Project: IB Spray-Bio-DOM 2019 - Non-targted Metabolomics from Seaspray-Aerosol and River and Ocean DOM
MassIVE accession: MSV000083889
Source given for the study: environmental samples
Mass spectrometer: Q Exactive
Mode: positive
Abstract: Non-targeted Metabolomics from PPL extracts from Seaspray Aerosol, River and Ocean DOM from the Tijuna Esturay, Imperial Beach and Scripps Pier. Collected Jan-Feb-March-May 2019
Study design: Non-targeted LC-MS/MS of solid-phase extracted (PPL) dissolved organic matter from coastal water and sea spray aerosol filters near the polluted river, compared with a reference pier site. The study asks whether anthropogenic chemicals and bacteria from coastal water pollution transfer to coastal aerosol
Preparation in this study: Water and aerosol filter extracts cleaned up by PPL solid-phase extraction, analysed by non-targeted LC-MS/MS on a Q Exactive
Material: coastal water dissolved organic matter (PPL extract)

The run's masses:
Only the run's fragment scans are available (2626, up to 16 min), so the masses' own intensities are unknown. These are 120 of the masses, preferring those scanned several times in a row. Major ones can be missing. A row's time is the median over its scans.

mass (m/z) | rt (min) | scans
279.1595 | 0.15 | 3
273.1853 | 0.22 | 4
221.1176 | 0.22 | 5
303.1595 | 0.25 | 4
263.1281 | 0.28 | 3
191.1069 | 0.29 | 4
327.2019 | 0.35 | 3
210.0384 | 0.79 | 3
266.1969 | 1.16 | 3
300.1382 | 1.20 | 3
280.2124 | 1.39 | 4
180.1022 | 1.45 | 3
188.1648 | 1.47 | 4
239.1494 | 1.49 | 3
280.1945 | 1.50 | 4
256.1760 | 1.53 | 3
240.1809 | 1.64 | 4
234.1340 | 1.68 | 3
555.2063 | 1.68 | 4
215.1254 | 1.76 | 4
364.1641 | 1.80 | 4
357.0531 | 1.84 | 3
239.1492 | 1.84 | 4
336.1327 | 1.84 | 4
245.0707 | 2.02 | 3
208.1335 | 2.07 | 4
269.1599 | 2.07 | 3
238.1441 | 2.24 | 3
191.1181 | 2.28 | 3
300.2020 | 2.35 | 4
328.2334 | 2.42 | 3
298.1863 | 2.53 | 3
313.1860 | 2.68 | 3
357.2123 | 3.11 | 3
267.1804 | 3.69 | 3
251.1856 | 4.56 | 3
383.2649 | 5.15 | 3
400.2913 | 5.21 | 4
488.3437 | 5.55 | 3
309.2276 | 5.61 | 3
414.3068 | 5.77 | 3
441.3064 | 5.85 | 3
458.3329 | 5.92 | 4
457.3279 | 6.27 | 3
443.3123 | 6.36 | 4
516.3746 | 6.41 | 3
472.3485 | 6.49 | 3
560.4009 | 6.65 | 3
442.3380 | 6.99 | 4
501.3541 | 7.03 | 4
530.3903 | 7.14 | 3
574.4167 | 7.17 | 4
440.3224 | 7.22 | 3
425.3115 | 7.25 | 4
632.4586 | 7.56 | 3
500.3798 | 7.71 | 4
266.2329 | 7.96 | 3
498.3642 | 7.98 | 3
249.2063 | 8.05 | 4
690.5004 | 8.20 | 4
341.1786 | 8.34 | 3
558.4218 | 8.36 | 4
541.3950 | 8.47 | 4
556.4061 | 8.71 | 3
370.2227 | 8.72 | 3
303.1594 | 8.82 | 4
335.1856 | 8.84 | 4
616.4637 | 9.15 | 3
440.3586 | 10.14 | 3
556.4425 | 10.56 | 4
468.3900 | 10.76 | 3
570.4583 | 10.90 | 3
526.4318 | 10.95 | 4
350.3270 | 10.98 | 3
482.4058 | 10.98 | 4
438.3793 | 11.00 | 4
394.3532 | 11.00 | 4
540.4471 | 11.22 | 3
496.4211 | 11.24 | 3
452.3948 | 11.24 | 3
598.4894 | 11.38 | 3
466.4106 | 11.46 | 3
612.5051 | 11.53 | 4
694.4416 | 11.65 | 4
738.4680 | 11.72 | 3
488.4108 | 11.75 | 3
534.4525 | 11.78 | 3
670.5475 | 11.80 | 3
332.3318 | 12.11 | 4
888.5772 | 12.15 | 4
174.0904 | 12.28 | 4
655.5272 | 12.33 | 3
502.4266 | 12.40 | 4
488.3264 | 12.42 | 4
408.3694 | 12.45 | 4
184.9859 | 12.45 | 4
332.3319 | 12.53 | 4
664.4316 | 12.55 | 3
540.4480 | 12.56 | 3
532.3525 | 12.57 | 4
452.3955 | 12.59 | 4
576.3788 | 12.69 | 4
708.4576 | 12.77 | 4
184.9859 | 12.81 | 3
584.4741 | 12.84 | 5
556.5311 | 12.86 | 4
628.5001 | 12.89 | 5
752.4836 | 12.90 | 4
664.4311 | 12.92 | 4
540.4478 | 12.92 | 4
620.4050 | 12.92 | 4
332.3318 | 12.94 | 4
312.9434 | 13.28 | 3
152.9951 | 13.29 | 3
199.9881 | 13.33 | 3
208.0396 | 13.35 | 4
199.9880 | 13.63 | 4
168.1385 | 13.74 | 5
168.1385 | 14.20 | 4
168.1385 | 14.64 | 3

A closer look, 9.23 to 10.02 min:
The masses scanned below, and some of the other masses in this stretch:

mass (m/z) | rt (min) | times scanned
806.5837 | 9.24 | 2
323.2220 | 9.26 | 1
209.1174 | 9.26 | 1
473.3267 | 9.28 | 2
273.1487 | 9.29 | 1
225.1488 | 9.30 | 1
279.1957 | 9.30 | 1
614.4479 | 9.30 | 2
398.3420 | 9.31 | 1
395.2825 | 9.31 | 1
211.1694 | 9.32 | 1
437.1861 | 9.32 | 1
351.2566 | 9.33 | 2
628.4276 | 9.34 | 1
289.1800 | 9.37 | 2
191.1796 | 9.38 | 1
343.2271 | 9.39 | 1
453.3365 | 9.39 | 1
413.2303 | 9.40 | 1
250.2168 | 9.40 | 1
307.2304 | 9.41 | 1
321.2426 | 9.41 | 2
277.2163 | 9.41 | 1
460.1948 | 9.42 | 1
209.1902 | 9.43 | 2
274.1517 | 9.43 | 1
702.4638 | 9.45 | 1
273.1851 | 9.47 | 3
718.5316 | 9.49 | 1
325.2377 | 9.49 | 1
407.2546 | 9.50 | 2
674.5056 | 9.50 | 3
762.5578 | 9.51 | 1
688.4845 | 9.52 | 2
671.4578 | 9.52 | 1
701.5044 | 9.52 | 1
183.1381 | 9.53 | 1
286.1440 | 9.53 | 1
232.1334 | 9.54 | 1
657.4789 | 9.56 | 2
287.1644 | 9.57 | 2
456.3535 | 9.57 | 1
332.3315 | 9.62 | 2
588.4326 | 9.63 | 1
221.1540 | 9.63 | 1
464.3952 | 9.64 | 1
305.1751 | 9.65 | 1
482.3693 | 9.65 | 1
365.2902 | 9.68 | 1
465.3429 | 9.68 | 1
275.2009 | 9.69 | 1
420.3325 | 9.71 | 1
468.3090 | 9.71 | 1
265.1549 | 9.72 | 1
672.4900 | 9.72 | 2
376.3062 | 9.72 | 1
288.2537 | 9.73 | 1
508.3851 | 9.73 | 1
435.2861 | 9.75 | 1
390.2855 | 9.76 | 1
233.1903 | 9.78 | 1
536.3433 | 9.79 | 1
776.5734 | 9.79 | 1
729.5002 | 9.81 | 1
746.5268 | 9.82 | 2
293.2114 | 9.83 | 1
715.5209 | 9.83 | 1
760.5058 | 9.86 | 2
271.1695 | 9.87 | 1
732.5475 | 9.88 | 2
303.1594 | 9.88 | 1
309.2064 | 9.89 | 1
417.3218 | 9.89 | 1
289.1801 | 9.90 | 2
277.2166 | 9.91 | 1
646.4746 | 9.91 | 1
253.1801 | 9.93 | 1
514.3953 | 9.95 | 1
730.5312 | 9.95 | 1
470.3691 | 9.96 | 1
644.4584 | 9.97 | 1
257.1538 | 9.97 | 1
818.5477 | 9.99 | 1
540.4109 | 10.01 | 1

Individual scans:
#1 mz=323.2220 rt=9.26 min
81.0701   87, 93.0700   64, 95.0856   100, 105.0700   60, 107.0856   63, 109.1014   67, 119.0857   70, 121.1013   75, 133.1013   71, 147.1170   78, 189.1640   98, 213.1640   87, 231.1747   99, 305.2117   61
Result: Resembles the [M+H]+ spectrum of Normethandrone (CC1(O)CCC2C3CCC4=CC(=O)CCC4C3CCC21C, m/z 289.2162); the precursor differs by +H2O2. Formula C19H30O4, [M+H]+. Treat the relationship as a lead only.
Peak assignments:
81.0701: C6H9+
93.0700: C7H9+
95.0856: C7H11+
105.0700: C8H9+
107.0856: C8H11+
109.1014: C8H13+
119.0857: C9H11+
121.1013: C9H13+
133.1013: C10H13+
147.1170: C11H15+
213.1640: C16H21+
231.1747: C16H23O+ loss of C3H8O3
305.2117: C19H29O3+ loss of H2O

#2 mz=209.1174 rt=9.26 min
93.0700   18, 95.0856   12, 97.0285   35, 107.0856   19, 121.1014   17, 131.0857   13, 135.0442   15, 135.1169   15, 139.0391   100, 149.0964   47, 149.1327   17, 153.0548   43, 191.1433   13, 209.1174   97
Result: Ion formula C12H17O3+; adduct and structure open.
Peak assignments:
93.0700: C7H9+
95.0856: C7H11+
97.0285: C5H5O2+
107.0856: C8H11+
121.1014: C9H13+ loss of C3H4O3
131.0857: C10H11+ loss of C2H6O3
135.0442: C8H7O2+ loss of C4H10O
135.1169: C10H15+ loss of C2H2O3
139.0391: C7H7O3+ loss of C5H10
149.0964: C10H13O+ loss of C2H4O2
153.0548: C8H9O3+ loss of C4H8
209.1174: C12H17O3+ precursor

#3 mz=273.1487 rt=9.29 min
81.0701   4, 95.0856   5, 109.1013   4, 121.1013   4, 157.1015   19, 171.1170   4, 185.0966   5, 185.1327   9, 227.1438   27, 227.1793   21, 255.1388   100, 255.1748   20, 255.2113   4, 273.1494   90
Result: Ion formula C17H21O3+; adduct and structure open.
Peak assignments:
95.0856: C7H11+
157.1015: C12H13+
185.0966: C13H13O+ loss of C4H8O2
185.1327: C14H17+ loss of C3H4O3
227.1438: C16H19O+ loss of CH2O2
255.1388: C17H19O2+ loss of H2O
273.1494: C17H21O3+ precursor

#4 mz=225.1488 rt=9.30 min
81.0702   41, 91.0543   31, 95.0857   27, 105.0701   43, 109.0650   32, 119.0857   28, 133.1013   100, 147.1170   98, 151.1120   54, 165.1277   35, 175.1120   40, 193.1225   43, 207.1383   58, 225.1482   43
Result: Ion C13H21O3+, likely [M+H]+ of C13H20O3; structure open.
Peak assignments:
81.0702: C6H9+
91.0543: C7H7+
95.0857: C7H11+
105.0701: C8H9+
109.0650: C7H9O+
119.0857: C9H11+
133.1013: C10H13+ loss of C3H8O3
147.1170: C11H15+ loss of C2H6O3
151.1120: C10H15O+ loss of C3H6O2
165.1277: C11H17O+ loss of C2H4O2
175.1120: C12H15O+
193.1225: C12H17O2+ loss of CH4O
207.1383: C13H19O2+ loss of H2O
225.1482: C13H21O3+ precursor
Structure candidates for C13H20O3 [M+H]+, most likely first:
Methyl jasmonate, CCC=CCC1C(=O)CCC1CC(=O)OC (21%)
not listed (79%)

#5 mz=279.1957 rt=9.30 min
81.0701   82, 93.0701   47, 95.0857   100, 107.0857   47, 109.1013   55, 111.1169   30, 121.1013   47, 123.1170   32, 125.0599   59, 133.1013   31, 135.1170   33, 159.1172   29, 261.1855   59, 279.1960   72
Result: Ion formula C17H27O3+; adduct and structure open.
Peak assignments:
81.0701: C6H9+
93.0701: C7H9+
95.0857: C7H11+
107.0857: C8H11+
109.1013: C8H13+
111.1169: C8H15+
121.1013: C9H13+
123.1170: C9H15+
125.0599: C7H9O2+
133.1013: C10H13+
135.1170: C10H15+
159.1172: C12H15+
261.1855: C17H25O2+ loss of H2O
279.1960: C17H27O3+ precursor

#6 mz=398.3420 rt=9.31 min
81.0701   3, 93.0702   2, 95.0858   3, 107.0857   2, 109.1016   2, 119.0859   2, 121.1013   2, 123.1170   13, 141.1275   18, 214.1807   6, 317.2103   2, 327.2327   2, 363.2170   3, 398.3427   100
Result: Best ion formula, uncertain: C27H44NO+.
Peak assignments:
81.0701: C6H9+
93.0702: C7H9+
95.0858: C7H11+
107.0857: C8H11+
109.1016: C8H13+
119.0859: C9H11+
121.1013: C9H13+
123.1170: C9H15+
141.1275: C9H17O+
398.3427: C27H44NO+ precursor
Structure candidates for C27H43NO [M+H]+, most likely first:
Solanidine, CC1CCC2C(C)C3C(CC4C5CC=C6CC(O)CCC6(C)C5CCC43C)N2C1 (25%)
not listed (75%)

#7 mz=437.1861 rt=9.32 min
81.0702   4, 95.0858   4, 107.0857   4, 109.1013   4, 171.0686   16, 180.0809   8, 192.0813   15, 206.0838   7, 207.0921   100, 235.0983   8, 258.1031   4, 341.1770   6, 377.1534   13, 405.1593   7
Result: [M+H]+ of C23H25ClN6O; best candidate, uncertain: CCCCc1nc(Cl)c(COC)n1Cc1ccc(-c2ccccc2-c2nn[nH]n2)cc1. Likely class: Azoles.
Peak assignments:
81.0702: C6H9+
95.0858: C7H11+
171.0686: C8H12ClN2+
180.0809: C13H10N+
192.0813: C14H10N+
207.0921: C14H11N2+
235.0983: C14H11N4+
258.1031: C17H12N3+
341.1770: C22H21N4+ loss of CH5ClN2O
377.1534: C22H22ClN4+ loss of CH4N2O
405.1593: C22H22ClN6+ loss of CH4O
Structure candidates for C23H25ClN6O [M+H]+, most likely first:
CCCCc1nc(Cl)c(COC)n1Cc1ccc(-c2ccccc2-c2nn[nH]n2)cc1 (60%)
not listed (40%)

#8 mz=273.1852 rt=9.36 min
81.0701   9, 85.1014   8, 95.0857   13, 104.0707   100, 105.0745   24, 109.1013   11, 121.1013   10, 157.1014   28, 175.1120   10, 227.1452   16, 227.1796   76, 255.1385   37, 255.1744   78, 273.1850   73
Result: Ion formula C18H25O2+; adduct and structure open.
Peak assignments:
81.0701: C6H9+
85.1014: C6H13+
95.0857: C7H11+
109.1013: C8H13+
121.1013: C9H13+
157.1014: C12H13+
175.1120: C12H15O+ loss of C6H10O
227.1796: C17H23+ loss of CH2O2
255.1744: C18H23O+ loss of H2O
273.1850: C18H25O2+ precursor

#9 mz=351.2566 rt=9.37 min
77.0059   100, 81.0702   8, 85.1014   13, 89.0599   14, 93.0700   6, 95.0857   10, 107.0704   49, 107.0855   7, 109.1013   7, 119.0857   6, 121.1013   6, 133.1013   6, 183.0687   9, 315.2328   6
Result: Best ion formula, uncertain: C18H39O4S+.
Peak assignments:
77.0059: C2H5OS+
81.0702: C6H9+
85.1014: C6H13+
93.0700: C7H9+
95.0857: C7H11+
107.0704: C4H11O3+
107.0855: C8H11+
109.1013: C8H13+
119.0857: C9H11+
121.1013: C9H13+
133.1013: C10H13+
183.0687: C6H15O4S+

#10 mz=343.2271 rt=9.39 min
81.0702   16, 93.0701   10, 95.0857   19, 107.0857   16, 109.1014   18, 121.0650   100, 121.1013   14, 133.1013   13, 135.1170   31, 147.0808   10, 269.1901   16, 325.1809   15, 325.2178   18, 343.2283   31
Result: Ion formula C22H31O3+; adduct and structure open. Likely class: Steroids and steroid derivatives.
Peak assignments:
81.0702: C6H9+
93.0701: C7H9+
95.0857: C7H11+
107.0857: C8H11+
109.1014: C8H13+
121.0650: C8H9O+
121.1013: C9H13+
133.1013: C10H13+
135.1170: C10H15+
147.0808: C10H11O+
269.1901: C19H25O+ loss of C3H6O2
343.2283: C22H31O3+ precursor

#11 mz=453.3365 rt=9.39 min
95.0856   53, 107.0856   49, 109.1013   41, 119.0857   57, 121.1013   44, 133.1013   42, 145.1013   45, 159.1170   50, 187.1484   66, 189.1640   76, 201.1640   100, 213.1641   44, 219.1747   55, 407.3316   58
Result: Ion formula C30H45O3+; adduct and structure open. Likely class: Prenol lipids.
Peak assignments:
95.0856: C7H11+
107.0856: C8H11+
109.1013: C8H13+
119.0857: C9H11+
121.1013: C9H13+
133.1013: C10H13+
145.1013: C11H13+
159.1170: C12H15+
187.1484: C14H19+
189.1640: C14H21+
201.1640: C15H21+
213.1641: C16H21+
219.1747: C15H23O+
407.3316: C29H43O+ loss of CH2O2

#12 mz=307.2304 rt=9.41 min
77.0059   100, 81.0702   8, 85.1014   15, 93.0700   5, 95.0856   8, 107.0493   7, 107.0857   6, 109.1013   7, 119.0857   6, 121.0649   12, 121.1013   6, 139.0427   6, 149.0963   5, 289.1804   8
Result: Ion C16H35O3S+; neutral C16H34O3S, RDBE 0; structure open.
Peak assignments:
77.0059: C2H5OS+
81.0702: C6H9+
85.1014: C6H13+
93.0700: C7H9+
95.0856: C7H11+
107.0857: C8H11+
109.1013: C8H13+
119.0857: C9H11+
121.1013: C9H13+
139.0427: C4H11O3S+

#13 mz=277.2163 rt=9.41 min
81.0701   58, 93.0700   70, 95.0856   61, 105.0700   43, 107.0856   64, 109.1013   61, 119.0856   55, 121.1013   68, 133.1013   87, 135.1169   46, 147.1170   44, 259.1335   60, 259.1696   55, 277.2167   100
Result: Ion formula C18H29O2+; adduct and structure open.
Peak assignments:
81.0701: C6H9+
93.0700: C7H9+
95.0856: C7H11+
105.0700: C8H9+
107.0856: C8H11+
109.1013: C8H13+
119.0856: C9H11+
121.1013: C9H13+
133.1013: C10H13+
135.1169: C10H15+
147.1170: C11H15+
277.2167: C18H29O2+ precursor

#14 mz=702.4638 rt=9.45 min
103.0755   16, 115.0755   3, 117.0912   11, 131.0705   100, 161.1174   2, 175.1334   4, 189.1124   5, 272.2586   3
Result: Ion C33H68NO14+, likely [M+NH4]+ of C33H64O14; structure open. Likely class: Carboxylic acids and derivatives.
Peak assignments:
103.0755: C5H11O2+
117.0912: C6H13O2+
131.0705: C6H11O3+
175.1334: C9H19O3+
189.1124: C9H17O4+

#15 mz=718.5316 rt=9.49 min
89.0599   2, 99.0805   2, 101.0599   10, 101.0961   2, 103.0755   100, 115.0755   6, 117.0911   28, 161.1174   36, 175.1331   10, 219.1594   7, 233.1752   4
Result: Ion C35H76NO13+, likely [M+NH4]+ of C35H72O13; structure open.
Peak assignments:
101.0599: C5H9O2+
103.0755: C5H11O2+
115.0755: C6H11O2+
117.0911: C6H13O2+
161.1174: C8H17O3+
175.1331: C9H19O3+
219.1594: C11H23O4+
Structure candidates for C35H72O13 [M+NH4]+, most likely first:
CC(O)COC(C)COC(C)COC(C)COC(C)COC(C)COC(C)COC(C)COC(C)COC(C)COC(C)COCCO (in silico) (13%)
CC(CO)OCC(C)OCC(C)OCC(C)OCC(C)OCC(C)OCC(C)OCC(C)OCC(C)OCC(C)OCC(C)OCCO (in silico) (5%)
not listed (82%)

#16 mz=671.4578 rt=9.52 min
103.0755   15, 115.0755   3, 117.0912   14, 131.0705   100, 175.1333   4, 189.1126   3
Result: Best ion formula, uncertain: C33H67O13+. Another ion of the same compound would help confirm this.
Peak assignments:
103.0755: C5H11O2+
117.0912: C6H13O2+
131.0705: C6H11O3+

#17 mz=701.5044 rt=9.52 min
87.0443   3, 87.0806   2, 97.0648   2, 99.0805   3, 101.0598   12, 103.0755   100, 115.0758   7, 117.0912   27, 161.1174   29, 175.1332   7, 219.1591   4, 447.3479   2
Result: Appears at about the same time as scan 15, and together they fit one molecule, C35H72O13, as [M+NH4]+ there and [M+H]+ here. The ion is then C35H73O13+.
Peak assignments:
101.0598: C5H9O2+
103.0755: C5H11O2+
115.0758: C6H11O2+
117.0912: C6H13O2+
161.1174: C8H17O3+
175.1332: C9H19O3+
219.1591: C11H23O4+

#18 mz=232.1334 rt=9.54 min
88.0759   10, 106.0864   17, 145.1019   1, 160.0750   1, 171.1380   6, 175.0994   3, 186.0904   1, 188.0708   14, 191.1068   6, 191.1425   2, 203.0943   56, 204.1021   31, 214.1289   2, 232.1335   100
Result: [M+H]+ of C14H17NO2. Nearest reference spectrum 7-Diethylamino-4-methylcoumarin, c12cc(N(CC)CC)ccc1c(C)cc(=O)o2; the fit is partial, so an isomer is as likely. Class: Phenylpropanoids and polyketides > Coumarins and derivatives.
Peak assignments:
160.0750: C10H10NO+ loss of C4H8O
188.0708: C11H10NO2+ loss of C3H8
203.0943: C12H13NO2+•
204.1021: C12H14NO2+ loss of C2H4
232.1335: C14H18NO2+ precursor

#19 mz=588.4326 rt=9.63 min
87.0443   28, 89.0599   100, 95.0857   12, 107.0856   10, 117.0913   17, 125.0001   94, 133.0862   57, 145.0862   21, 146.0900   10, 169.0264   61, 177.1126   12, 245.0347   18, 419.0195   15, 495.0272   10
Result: Ion C28H62NO11+, likely [M+NH4]+ of C28H58O11; structure open. Likely class: Organooxygen compounds. A better scan would help confirm this.
Peak assignments:
87.0443: C4H7O2+
89.0599: C4H9O2+
95.0857: C7H11+
107.0856: C8H11+
117.0913: C6H13O2+
133.0862: C6H13O3+
145.0862: C7H13O3+
177.1126: C8H17O4+
Structure candidates for C28H58O11 [M+NH4]+, most likely first:
CCCCCCCCOCCOCCOCCOCCOCCOCCOCCOCCOCCOCCO (45%)
CCCCC(CC)COCCOCCOCCOCCOCCOCCOCCOCCOCCOCCO (5%)
not listed (50%)

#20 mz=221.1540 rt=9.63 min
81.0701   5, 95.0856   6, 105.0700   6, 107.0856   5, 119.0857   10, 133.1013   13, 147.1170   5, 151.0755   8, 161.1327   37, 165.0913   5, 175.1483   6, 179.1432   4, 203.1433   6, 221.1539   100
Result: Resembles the [M+H-H2O]+ spectrum of Walleminone (C=C1CC(O)C(O)C(C)C(=O)CC2C1CC2(C)C, m/z 235.1693); the precursor differs by -CH2. Ion formula C14H21O2+. The scaffold is a hypothesis.
Peak assignments:
81.0701: C6H9+
95.0856: C7H11+
105.0700: C8H9+
107.0856: C8H11+
119.0857: C9H11+
133.1013: C10H13+ loss of C4H8O2
147.1170: C11H15+ loss of C3H6O2
151.0755: C9H11O2+ loss of C5H10
161.1327: C12H17+ loss of C2H4O2
165.0913: C10H13O2+ loss of C4H8
175.1483: C13H19+ loss of CH2O2
203.1433: C14H19O+ loss of H2O
221.1539: C14H21O2+ precursor

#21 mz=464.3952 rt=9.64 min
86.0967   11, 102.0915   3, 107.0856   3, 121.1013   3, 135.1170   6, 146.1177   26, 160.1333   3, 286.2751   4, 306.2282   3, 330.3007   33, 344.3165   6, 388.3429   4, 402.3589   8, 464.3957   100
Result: Ion formula C25H54NO6+; adduct and structure open.
Peak assignments:
86.0967: C5H12N+
102.0915: C5H12NO+
107.0856: C8H11+
121.1013: C9H13+
135.1170: C10H15+
146.1177: C7H16NO2+
160.1333: C8H18NO2+
286.2751: C17H36NO2+
306.2282: C15H32NO5+
330.3007: C19H40NO3+
344.3165: C20H42NO3+
388.3429: C22H46NO4+ loss of C3H8O2
402.3589: C23H48NO4+ loss of C2H6O2
464.3957: C25H54NO6+ precursor

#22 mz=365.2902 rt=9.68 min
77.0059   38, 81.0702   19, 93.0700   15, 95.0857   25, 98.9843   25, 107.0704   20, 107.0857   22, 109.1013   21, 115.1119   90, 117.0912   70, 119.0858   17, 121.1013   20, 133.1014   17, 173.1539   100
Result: Ion C19H41O6+, likely [M+H]+ of C19H40O6; structure open.
Peak assignments:
81.0702: C6H9+
93.0700: C7H9+
95.0857: C7H11+
107.0704: C4H11O3+
107.0857: C8H11+
109.1013: C8H13+
115.1119: C7H15O+
117.0912: C6H13O2+
119.0858: C9H11+
121.1013: C9H13+
133.1014: C10H13+
173.1539: C10H21O2+

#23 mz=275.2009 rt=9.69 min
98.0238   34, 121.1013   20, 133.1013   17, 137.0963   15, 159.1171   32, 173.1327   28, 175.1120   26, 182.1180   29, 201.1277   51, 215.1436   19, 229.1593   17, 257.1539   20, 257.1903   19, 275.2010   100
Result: Ion formula C18H27O2+; adduct and structure open.
Peak assignments:
121.1013: C9H13+
133.1013: C10H13+
137.0963: C9H13O+
159.1171: C12H15+
173.1327: C13H17+
175.1120: C12H15O+
201.1277: C14H17O+ loss of C4H10O
215.1436: C15H19O+ loss of C3H8O
229.1593: C16H21O+ loss of C2H6O
257.1903: C18H25O+ loss of H2O
275.2010: C18H27O2+ precursor

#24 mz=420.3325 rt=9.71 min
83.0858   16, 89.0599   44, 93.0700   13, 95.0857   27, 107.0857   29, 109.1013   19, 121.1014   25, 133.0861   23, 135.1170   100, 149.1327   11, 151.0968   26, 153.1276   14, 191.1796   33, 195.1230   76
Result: Ion C22H46NO6+, likely [M+NH4]+ of C22H42O6; structure open.
Peak assignments:
83.0858: C6H11+
93.0700: C7H9+
95.0857: C7H11+
107.0857: C8H11+
109.1013: C8H13+
121.1014: C9H13+
135.1170: C10H15+
149.1327: C11H17+
151.0968: C6H15O4+
153.1276: C10H17O+
191.1796: C14H23+
195.1230: C8H19O5+

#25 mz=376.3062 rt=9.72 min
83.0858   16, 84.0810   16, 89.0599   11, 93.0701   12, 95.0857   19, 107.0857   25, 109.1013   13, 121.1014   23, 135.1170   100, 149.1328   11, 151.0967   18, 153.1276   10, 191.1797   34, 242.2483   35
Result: Ion formula C20H42NO5+; adduct and structure open.
Peak assignments:
83.0858: C6H11+
93.0701: C7H9+
95.0857: C7H11+
107.0857: C8H11+
109.1013: C8H13+
121.1014: C9H13+
135.1170: C10H15+
149.1328: C11H17+
151.0967: C6H15O4+
153.1276: C10H17O+
191.1797: C14H23+
242.2483: C15H32NO+

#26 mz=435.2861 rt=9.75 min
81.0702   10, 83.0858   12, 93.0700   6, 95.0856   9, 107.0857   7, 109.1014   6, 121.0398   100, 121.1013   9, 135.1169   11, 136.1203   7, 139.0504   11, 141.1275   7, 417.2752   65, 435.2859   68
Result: The ion is best explained as C24H39N2O5+.
Peak assignments:
81.0702: C6H9+
83.0858: C6H11+
93.0700: C7H9+
95.0856: C7H11+
107.0857: C8H11+
109.1014: C8H13+
121.0398: C6H5N2O+
121.1013: C9H13+
135.1169: C10H15+
139.0504: C6H7N2O2+
141.1275: C9H17O+
417.2752: C24H37N2O4+ loss of H2O
435.2859: C24H39N2O5+ precursor

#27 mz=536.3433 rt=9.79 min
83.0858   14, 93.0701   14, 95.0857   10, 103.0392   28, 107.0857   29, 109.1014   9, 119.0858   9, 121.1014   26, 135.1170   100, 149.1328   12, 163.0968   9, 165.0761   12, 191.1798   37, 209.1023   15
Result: Ion C26H50NO10+, likely [M+NH4]+ of C26H46O10; structure open. Likely class: Carboxylic acids and derivatives.
Peak assignments:
83.0858: C6H11+
93.0701: C7H9+
95.0857: C7H11+
103.0392: C4H7O3+
107.0857: C8H11+
109.1014: C8H13+
119.0858: C9H11+
121.1014: C9H13+
135.1170: C10H15+
149.1328: C11H17+
163.0968: C7H15O4+
165.0761: C6H13O5+
191.1798: C14H23+
209.1023: C8H17O6+

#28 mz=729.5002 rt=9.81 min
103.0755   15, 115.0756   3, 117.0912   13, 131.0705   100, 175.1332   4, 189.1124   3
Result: Ion formula C36H73O14+; adduct and structure open. Likely class: Organooxygen compounds.
Peak assignments:
103.0755: C5H11O2+
117.0912: C6H13O2+
131.0705: C6H11O3+
175.1332: C9H19O3+

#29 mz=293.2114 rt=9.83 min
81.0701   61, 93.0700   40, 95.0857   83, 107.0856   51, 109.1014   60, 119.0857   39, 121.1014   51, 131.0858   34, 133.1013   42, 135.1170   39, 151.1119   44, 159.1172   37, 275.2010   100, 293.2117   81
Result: Ion formula C18H29O3+; adduct and structure open. Likely class: Fatty Acyls.
Peak assignments:
81.0701: C6H9+
93.0700: C7H9+
95.0857: C7H11+
107.0856: C8H11+
109.1014: C8H13+
119.0857: C9H11+
121.1014: C9H13+
131.0858: C10H11+
133.1013: C10H13+
135.1170: C10H15+
151.1119: C10H15O+
159.1172: C12H15+
275.2010: C18H27O2+ loss of H2O
293.2117: C18H29O3+ precursor

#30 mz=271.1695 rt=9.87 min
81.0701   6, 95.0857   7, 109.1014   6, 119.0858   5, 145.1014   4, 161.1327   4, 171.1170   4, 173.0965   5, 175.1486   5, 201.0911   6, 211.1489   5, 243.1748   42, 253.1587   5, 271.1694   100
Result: Ion formula C18H23O2+; adduct and structure open.
Peak assignments:
81.0701: C6H9+
95.0857: C7H11+
109.1014: C8H13+
119.0858: C9H11+
145.1014: C11H13+
161.1327: C12H17+
171.1170: C13H15+
173.0965: C12H13O+ loss of C6H10O
175.1486: C13H19+ loss of C5H4O2
201.0911: C13H13O2+ loss of C5H10
211.1489: C16H19+ loss of C2H4O2
243.1748: C17H23O+ loss of CO
253.1587: C18H21O+ loss of H2O
271.1694: C18H23O2+ precursor

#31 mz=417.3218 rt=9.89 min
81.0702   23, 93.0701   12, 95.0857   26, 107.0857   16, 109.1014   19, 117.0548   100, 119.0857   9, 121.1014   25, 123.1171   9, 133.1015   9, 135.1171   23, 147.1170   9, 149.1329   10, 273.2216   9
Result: Ranked ion formulas (unconfirmed): C23H45O6+ 0.86. The first would be C23H44O6 as [M+H]+. Assuming C23H45O6+: peaks explained: 149.1329 C11H17+, 147.1170 C11H15+, 135.1171 C10H15+, 133.1015 C10H13+, 123.1171 C9H15+, 121.1014 C9H13+, 119.0857 C9H11+, 117.0548 C5H9O3+, 109.1014 C8H13+, 107.0857 C8H11+, 95.0857 C7H11+, 93.0701 C7H9+, 81.0702 C6H9+. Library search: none.

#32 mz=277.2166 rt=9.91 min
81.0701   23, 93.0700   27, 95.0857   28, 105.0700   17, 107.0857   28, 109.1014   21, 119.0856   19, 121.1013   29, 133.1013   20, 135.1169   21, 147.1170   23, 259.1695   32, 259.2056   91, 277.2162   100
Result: Ion formula C18H29O2+; adduct and structure open.
Peak assignments:
81.0701: C6H9+
93.0700: C7H9+
95.0857: C7H11+
105.0700: C8H9+
107.0857: C8H11+
109.1014: C8H13+
119.0856: C9H11+
121.1013: C9H13+
133.1013: C10H13+
135.1169: C10H15+
147.1170: C11H15+
259.2056: C18H27O+ loss of H2O
277.2162: C18H29O2+ precursor

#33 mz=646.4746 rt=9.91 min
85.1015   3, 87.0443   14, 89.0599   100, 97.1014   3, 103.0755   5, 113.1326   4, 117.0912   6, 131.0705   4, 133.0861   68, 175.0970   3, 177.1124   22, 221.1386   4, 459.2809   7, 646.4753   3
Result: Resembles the [M+NH4]+ spectrum of Polidocanol (CCCCCCCCCCCCOCCOCCOCCOCCOCCOCCOCCOCCOCCO, m/z 600.4681); the precursor differs by +CH2O2. So [M+NH4]+ of C31H64O12. The formula is firmer than the structure.
Peak assignments:
85.1015: C6H13+
87.0443: C4H7O2+
89.0599: C4H9O2+
97.1014: C7H13+
103.0755: C5H11O2+
113.1326: C8H17+
117.0912: C6H13O2+
131.0705: C6H11O3+
133.0861: C6H13O3+
175.0970: C8H15O4+
177.1124: C8H17O4+
221.1386: C10H21O5+
646.4753: C31H68NO12+ precursor

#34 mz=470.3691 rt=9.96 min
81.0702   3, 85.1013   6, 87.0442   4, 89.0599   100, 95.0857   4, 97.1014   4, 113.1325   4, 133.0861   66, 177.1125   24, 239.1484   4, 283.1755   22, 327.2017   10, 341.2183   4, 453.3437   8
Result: [M+NH4]+ of C23H48O8; best candidate, uncertain: CCCCCCCCCOCCOCCOCCOCCOCCOCCOCCO. Likely class: Organooxygen compounds.
Peak assignments:
85.1013: C6H13+
87.0442: C4H7O2+
89.0599: C4H9O2+
113.1325: C8H17+
133.0861: C6H13O3+
177.1125: C8H17O4+
283.1755: C12H27O7+
327.2017: C14H31O8+
453.3437: C23H49O8+ loss of NH3
Structure candidates for C23H48O8 [M+NH4]+, most likely first:
CCCCCCCCCOCCOCCOCCOCCOCCOCCOCCO (60%)
not listed (40%)

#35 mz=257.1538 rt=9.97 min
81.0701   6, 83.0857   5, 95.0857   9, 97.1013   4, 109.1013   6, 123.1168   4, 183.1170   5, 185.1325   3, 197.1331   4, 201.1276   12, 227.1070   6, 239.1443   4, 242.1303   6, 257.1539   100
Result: Ion formula C17H21O2+; adduct and structure open.
Peak assignments:
81.0701: C6H9+
83.0857: C6H11+
95.0857: C7H11+
97.1013: C7H13+
109.1013: C8H13+
123.1168: C9H15+
183.1170: C14H15+ loss of C3H6O2
185.1325: C14H17+ loss of C3H4O2
197.1331: C15H17+ loss of C2H4O2
201.1276: C14H17O+ loss of C3H4O
227.1070: C15H15O2+ loss of C2H6
239.1443: C17H19O+ loss of H2O
242.1303: C16H18O2+•
257.1539: C17H21O2+ precursor

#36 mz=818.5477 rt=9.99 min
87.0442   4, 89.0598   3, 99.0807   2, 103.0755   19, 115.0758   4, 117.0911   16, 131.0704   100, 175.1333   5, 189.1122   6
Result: Best ion formula, uncertain: C39H80NO16+.
Peak assignments:
103.0755: C5H11O2+
115.0758: C6H11O2+
117.0911: C6H13O2+
131.0704: C6H11O3+
175.1333: C9H19O3+
189.1122: C9H17O4+

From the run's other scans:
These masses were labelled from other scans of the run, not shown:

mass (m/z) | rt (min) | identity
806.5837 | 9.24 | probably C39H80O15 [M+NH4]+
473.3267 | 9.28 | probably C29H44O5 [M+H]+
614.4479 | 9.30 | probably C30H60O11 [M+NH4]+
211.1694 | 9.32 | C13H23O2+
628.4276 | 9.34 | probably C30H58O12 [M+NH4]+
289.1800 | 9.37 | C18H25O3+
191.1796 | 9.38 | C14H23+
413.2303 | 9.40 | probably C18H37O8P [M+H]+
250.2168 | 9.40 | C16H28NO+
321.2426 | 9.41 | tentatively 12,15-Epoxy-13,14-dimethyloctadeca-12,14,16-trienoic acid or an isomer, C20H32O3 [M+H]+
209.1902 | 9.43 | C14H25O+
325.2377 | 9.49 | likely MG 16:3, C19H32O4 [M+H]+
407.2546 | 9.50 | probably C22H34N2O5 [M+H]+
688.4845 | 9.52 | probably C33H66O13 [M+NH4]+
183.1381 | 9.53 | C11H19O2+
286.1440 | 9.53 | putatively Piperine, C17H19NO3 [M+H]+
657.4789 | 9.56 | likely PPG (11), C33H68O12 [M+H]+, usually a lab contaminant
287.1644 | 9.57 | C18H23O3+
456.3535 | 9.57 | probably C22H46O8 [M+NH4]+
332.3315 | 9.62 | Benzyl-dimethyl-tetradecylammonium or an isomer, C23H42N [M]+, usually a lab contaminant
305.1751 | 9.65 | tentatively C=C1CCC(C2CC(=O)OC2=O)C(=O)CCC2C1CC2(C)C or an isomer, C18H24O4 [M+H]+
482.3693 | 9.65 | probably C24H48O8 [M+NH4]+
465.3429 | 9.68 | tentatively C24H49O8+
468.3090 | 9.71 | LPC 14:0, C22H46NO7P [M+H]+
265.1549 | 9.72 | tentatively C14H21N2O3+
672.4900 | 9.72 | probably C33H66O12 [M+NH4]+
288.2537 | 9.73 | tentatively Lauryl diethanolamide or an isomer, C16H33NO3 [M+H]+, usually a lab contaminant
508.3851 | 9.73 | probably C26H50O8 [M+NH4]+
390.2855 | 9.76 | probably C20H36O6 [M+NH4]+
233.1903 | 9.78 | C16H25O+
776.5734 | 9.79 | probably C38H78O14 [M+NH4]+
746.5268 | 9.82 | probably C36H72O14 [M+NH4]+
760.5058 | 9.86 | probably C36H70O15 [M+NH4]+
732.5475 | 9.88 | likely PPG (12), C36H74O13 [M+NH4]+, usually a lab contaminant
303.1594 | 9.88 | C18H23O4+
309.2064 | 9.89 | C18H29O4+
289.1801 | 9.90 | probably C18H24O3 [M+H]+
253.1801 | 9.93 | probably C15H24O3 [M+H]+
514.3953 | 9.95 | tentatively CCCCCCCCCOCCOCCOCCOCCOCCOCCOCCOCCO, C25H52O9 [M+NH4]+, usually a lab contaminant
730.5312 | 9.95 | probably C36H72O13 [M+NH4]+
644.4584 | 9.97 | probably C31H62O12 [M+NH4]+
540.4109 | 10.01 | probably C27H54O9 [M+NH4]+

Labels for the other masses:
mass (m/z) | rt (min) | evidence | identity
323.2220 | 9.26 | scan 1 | probably C19H30O4 [M+H]+
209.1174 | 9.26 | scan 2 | C12H17O3+
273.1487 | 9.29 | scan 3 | C17H21O3+
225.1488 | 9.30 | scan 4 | probably C13H20O3 [M+H]+
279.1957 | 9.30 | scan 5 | C17H27O3+
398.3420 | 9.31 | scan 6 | tentatively C27H44NO+
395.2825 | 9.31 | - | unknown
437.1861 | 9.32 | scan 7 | tentatively CCCCc1nc(Cl)c(COC)n1Cc1ccc(-c2ccccc2-c2nn[nH]n2)cc1, C23H25ClN6O [M+H]+
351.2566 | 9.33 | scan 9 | tentatively C18H39O4S+
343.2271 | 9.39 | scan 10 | C22H31O3+
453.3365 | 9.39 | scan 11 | C30H45O3+
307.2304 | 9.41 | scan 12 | C16H35O3S+
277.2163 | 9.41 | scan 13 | C18H29O2+
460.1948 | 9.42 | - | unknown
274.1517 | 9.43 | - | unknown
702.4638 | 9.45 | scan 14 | probably C33H64O14 [M+NH4]+
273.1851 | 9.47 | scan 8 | C18H25O2+
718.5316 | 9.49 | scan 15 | probably C35H72O13 [M+NH4]+
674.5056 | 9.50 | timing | probably [M+NH4]+ of the molecule that gives 657.4789 (likely PPG (11)), usually a lab contaminant
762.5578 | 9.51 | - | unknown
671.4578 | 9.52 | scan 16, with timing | probably [M+H]+ of the molecule that gives 688.4845 (C33H66O13)
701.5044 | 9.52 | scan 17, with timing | probably [M+H]+ of the molecule that gives 718.5316 (C35H72O13)
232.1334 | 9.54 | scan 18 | tentatively 7-Diethylamino-4-methylcoumarin or an isomer, C14H17NO2 [M+H]+, usually a lab contaminant
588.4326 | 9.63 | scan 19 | probably C28H58O11 [M+NH4]+
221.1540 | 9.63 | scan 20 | C14H21O2+
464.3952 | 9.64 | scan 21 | C25H54NO6+
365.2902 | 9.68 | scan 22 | probably C19H40O6 [M+H]+
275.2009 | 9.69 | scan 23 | C18H27O2+
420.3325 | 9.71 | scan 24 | probably C22H42O6 [M+NH4]+
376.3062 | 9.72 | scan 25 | C20H42NO5+
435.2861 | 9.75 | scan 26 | C24H39N2O5+
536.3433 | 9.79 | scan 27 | probably C26H46O10 [M+NH4]+
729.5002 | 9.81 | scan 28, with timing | probably [M+H]+ of the molecule that gives 746.5268 (C36H72O14)
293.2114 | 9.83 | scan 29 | C18H29O3+
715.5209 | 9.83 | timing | probably [M+H]+ of the molecule that gives 732.5475 (likely PPG (12)), usually a lab contaminant
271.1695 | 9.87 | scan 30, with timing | probably [M+H-H2O]+ of the molecule that gives 289.1801 (C18H24O3)
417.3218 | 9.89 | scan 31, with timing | probably [M+H-2H2O]+ of the molecule that gives 470.3691 (tentatively CCCCCCCCCOCCOCCOCCOCCOCCOCCOCCO), usually a lab contaminant
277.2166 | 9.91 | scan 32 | C18H29O2+
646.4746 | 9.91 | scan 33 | probably C31H64O12 [M+NH4]+
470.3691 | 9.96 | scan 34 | tentatively CCCCCCCCCOCCOCCOCCOCCOCCOCCOCCO, C23H48O8 [M+NH4]+, usually a lab contaminant
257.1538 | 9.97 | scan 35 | C17H21O2+
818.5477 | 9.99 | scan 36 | tentatively C39H80NO16+

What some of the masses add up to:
- At 9.49 min, 2 masses probably come from one molecule, C35H72O13: 718.5316 [M+NH4]+ and 701.5044 [M+H]+.
- At 9.52 min, 2 masses probably come from one molecule, C33H66O13: 688.4845 [M+NH4]+ and 671.4578 [M+H]+.
- At 9.56 min, 2 masses probably come from one molecule, likely PPG (11) (C33H68O12), usually a lab contaminant: 657.4789 [M+H]+ and 674.5056 [M+NH4]+.
- At 9.82 min, 2 masses probably come from one molecule, C36H72O14: 746.5268 [M+NH4]+ and 729.5002 [M+H]+.
- At 9.88 min, 2 masses probably come from one molecule, likely PPG (12) (C36H74O13), usually a lab contaminant: 732.5475 [M+NH4]+ and 715.5209 [M+H]+.
- At 9.90 min, 2 masses probably come from one molecule, C18H24O3: 289.1801 [M+H]+ and 271.1695 [M+H-H2O]+.
- At 9.96 min, 2 masses probably come from one molecule, tentatively CCCCCCCCCOCCOCCOCCOCCOCCOCCOCCO (C23H48O8), usually a lab contaminant: 470.3691 [M+NH4]+ and 417.3218 [M+H-2H2O]+.